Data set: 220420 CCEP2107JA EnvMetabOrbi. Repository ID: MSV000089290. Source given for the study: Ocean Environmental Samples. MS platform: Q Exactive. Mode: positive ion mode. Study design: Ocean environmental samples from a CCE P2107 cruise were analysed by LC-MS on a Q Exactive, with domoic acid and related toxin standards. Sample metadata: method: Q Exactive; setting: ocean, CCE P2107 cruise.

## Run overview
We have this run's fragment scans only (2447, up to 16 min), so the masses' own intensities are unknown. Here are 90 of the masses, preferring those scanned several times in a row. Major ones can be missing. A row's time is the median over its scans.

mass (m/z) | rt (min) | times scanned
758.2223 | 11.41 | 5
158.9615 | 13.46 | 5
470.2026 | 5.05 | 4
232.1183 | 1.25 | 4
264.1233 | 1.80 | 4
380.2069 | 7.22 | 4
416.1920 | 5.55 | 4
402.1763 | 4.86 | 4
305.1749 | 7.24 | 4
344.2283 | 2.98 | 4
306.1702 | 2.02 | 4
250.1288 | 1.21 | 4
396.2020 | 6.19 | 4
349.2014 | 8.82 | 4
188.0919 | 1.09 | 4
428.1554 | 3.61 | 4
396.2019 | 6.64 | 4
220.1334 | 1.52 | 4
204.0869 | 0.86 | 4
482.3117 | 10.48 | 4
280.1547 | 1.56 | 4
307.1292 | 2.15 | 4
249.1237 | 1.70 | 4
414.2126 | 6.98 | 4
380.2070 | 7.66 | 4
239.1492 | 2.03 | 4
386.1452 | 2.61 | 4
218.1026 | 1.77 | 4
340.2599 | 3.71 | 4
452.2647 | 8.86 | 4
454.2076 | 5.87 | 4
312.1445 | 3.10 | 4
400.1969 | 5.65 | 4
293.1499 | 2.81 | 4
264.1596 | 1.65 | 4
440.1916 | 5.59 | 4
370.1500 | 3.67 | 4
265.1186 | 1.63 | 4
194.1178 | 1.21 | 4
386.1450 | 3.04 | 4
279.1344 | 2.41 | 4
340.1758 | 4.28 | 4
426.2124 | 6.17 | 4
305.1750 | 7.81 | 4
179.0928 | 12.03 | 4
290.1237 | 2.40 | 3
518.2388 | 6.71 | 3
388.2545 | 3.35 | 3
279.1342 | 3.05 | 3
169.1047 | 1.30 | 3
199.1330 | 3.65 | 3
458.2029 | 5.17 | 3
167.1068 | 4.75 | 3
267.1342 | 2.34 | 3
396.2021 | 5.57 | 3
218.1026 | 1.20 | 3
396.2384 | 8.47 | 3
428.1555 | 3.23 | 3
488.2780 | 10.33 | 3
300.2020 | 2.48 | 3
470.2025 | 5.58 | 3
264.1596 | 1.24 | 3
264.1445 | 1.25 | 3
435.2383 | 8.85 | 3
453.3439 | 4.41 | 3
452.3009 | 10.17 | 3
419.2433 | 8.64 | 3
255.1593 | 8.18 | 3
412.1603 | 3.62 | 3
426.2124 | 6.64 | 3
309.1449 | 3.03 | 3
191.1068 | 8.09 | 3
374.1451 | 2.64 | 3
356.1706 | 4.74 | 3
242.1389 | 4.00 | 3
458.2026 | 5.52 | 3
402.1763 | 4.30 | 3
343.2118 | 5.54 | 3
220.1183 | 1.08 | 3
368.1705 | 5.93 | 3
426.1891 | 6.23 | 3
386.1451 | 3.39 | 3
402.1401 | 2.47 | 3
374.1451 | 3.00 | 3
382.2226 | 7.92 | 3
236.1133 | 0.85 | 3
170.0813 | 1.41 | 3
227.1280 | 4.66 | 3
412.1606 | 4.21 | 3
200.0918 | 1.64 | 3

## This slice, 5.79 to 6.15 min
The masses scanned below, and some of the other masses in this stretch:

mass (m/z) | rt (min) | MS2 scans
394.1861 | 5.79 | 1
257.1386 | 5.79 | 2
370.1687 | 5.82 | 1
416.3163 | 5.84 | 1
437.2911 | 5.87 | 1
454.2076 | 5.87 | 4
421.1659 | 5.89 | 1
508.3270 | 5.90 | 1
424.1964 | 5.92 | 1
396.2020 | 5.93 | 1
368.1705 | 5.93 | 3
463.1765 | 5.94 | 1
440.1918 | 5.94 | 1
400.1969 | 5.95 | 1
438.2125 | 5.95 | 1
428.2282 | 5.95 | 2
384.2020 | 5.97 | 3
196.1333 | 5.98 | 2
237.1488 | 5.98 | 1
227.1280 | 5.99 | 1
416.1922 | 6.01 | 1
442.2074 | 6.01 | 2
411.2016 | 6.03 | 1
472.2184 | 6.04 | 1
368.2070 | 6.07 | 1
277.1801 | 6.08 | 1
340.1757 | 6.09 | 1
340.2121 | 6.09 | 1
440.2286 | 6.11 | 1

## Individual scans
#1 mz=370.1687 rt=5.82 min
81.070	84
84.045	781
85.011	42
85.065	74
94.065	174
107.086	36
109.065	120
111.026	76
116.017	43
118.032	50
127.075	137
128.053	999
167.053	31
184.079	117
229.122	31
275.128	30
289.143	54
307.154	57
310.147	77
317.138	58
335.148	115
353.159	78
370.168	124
Ion C18H28NO5S+, likely [M+H]+ of C18H27NO5S; structure open. Confidence 0.81.

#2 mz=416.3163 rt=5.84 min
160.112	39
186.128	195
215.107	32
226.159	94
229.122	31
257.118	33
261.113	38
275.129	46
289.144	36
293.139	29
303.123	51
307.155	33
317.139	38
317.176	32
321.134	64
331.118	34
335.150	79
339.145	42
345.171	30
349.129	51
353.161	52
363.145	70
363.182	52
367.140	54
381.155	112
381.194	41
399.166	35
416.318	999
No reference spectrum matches. No formula scored well. Fragments with one fitting formula: 160.112 C11H14N+.

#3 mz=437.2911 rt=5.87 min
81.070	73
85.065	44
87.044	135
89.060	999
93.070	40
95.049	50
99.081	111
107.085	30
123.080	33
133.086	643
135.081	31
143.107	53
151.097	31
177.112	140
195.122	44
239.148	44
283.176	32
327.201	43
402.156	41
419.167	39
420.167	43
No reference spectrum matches. Formula candidates: C25H41O6+ 0.14. Fragments with one fitting formula: 143.107 C8H15O2+, 99.081 C6H11O+, 89.060 C4H9O2+, 87.044 C4H7O2+, 81.070 C6H9+.

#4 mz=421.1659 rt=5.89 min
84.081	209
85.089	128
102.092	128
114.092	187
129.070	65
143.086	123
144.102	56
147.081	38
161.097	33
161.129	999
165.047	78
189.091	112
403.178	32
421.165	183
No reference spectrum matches. Formula candidates: C23H27ClN2NaO2+ 0.12. Fragments with one fitting formula: 161.129 C7H17N2O2+, 143.086 C11H11+, 114.092 C6H12NO+, 102.092 C5H12NO+, 84.081 C5H10N+.

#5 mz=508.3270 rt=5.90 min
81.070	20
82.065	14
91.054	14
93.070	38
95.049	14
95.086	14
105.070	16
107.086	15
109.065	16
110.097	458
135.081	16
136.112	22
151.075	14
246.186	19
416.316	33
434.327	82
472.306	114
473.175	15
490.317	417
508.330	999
Composition C28H46NO7+; not identified further. Confidence 1.00.

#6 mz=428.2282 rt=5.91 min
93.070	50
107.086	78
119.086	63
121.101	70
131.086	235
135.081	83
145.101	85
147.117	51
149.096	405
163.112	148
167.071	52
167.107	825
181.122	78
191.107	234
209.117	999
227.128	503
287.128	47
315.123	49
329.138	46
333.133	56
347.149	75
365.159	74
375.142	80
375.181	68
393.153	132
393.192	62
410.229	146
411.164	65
Ion C21H34NO8+, likely [M+NH4]+ of C21H30O8; structure open. Confidence 0.90.

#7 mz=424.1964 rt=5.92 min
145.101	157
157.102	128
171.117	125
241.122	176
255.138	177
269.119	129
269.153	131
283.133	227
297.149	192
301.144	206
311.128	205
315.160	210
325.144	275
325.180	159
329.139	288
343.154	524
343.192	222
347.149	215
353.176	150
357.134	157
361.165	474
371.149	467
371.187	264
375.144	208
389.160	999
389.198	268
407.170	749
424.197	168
Ion C21H30NO8+, likely [M+NH4]+ of C21H26O8; structure open. Confidence 0.96.

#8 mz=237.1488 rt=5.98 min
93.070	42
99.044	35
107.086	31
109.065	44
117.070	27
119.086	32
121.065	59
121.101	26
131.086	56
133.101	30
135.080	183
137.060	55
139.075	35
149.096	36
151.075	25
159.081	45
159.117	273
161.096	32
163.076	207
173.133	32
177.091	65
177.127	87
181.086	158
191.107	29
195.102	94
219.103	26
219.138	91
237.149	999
Ion C14H21O3+, likely [M+H]+ of C14H20O3; structure open. Confidence 0.90.

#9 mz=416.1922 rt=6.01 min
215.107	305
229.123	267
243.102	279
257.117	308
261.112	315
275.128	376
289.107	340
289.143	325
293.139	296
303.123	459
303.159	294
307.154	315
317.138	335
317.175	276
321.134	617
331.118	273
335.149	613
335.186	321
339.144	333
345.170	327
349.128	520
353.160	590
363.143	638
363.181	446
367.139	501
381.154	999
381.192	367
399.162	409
Ion C19H30NO9+, likely [M+NH4]+ of C19H26O9; structure open. Confidence 0.98.

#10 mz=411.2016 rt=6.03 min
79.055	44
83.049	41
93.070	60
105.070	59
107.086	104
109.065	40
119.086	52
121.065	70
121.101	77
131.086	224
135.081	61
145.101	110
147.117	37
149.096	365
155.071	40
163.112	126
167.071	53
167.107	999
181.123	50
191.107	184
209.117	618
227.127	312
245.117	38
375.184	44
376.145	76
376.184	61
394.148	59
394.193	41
Elutes with scan 6, and together they fit one molecule, C21H30O8, as [M+NH4]+ there and [M+H]+ here. That would make the ion C21H31O8+.

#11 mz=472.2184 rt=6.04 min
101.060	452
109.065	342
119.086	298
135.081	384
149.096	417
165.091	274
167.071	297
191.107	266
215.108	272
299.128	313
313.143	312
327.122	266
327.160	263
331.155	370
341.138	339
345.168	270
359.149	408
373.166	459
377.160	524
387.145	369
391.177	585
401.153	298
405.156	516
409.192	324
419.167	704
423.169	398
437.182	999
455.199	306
Fragment formulas: 437.182 C22H29O9+, 377.160 C20H25O7+, 373.166 C21H25O6+, 101.060 C5H9O2+. Ion C22H34NO10+, likely [M+NH4]+ of C22H30O10; structure open. Confidence 0.95.

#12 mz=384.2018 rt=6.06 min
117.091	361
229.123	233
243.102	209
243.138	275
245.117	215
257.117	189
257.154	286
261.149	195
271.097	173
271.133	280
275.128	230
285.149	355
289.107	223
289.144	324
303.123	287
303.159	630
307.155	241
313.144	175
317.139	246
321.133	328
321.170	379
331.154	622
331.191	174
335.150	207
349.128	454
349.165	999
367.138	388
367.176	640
Ion C19H30NO7+, likely [M+NH4]+ of C19H26O7; structure open. Confidence 0.98.

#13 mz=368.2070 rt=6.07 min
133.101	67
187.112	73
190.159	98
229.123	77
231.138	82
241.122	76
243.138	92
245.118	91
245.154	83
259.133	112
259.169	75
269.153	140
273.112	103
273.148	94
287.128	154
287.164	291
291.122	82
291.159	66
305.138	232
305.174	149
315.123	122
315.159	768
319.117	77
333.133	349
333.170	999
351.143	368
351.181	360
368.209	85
Ion C19H30NO6+, likely [M+NH4]+ of C19H26O6; structure open. Confidence 0.97.

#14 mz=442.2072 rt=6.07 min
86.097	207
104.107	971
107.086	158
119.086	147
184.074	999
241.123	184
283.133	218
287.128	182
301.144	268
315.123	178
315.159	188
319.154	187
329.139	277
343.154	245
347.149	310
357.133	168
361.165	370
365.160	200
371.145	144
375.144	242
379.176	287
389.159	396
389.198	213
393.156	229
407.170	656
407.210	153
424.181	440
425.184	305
The ion is best explained as C21H32NO9+.

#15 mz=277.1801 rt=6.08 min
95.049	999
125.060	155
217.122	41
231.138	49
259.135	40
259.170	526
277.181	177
Assigned product ions: 259.170 C17H23O2+, 95.049 C6H7O+. Composition C17H25O3+; not identified further. Confidence 1.00.

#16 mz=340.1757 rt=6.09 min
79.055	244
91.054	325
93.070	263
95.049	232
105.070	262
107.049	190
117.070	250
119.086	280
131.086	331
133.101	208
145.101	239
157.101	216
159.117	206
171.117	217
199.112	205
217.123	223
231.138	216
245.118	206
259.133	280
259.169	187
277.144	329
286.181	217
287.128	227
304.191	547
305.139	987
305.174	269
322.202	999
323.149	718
Ion C17H26NO6+, likely [M+NH4]+ of C17H22O6; structure open. Confidence 0.84.

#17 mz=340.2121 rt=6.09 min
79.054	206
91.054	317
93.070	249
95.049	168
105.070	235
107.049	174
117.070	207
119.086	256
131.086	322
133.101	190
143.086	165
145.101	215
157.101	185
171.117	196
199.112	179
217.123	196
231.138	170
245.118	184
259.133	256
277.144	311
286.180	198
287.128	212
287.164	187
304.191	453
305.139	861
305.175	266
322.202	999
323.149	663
Best ion formula, uncertain: C18H30NO5+. Confidence 0.89.

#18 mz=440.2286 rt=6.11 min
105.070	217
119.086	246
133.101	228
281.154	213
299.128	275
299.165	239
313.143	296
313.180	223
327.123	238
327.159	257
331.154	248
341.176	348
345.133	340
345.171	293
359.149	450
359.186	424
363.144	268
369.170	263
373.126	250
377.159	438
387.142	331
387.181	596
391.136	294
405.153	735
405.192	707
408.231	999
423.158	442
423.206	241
Fragment formulas: 405.192 C22H29O7+, 387.181 C22H27O6+, 359.149 C20H23O6+. Ion C22H34NO8+, likely [M+NH4]+ of C22H30O8; structure open. Confidence 0.94.

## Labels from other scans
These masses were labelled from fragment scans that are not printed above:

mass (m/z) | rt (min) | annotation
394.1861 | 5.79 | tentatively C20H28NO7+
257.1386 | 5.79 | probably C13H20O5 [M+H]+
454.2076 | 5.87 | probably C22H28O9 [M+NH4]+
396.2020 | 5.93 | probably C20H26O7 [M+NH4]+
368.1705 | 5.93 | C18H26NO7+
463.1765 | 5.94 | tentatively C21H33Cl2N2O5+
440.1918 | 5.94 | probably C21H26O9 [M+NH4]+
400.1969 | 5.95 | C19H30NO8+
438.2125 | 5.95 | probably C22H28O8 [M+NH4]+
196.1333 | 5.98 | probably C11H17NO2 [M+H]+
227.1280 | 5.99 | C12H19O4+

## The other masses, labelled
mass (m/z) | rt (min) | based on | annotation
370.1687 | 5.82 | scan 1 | probably C18H27NO5S [M+H]+
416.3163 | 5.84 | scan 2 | no label
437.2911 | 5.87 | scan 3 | no label
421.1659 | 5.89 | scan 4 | no label
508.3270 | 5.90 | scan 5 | C28H46NO7+
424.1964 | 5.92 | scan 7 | probably C21H26O8 [M+NH4]+
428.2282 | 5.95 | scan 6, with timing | probably [M+NH4]+ of the molecule that gives 411.2016 (C21H30O8)
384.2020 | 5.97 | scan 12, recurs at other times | probably C19H26O7 [M+NH4]+ (perhaps background, or a peak's tail)
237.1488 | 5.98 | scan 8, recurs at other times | probably C14H20O3 [M+H]+ (perhaps background, or a peak's tail)
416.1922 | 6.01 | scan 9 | probably C19H26O9 [M+NH4]+
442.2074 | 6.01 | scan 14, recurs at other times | C21H32NO9+ (perhaps background, or a peak's tail)
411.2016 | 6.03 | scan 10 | probably C21H30O8 [M+H]+
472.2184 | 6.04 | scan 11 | probably C22H30O10 [M+NH4]+
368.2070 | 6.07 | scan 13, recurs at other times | probably C19H26O6 [M+NH4]+ (perhaps background, or a peak's tail)
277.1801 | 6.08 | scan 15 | C17H25O3+
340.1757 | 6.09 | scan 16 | probably C17H22O6 [M+NH4]+
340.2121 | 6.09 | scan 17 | tentatively C18H30NO5+
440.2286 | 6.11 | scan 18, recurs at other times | probably C22H30O8 [M+NH4]+ (perhaps background, or a peak's tail)

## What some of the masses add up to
- At 6.03 min, 2 masses probably come from one molecule, C21H30O8: 411.2016 [M+H]+ and 428.2282 [M+NH4]+.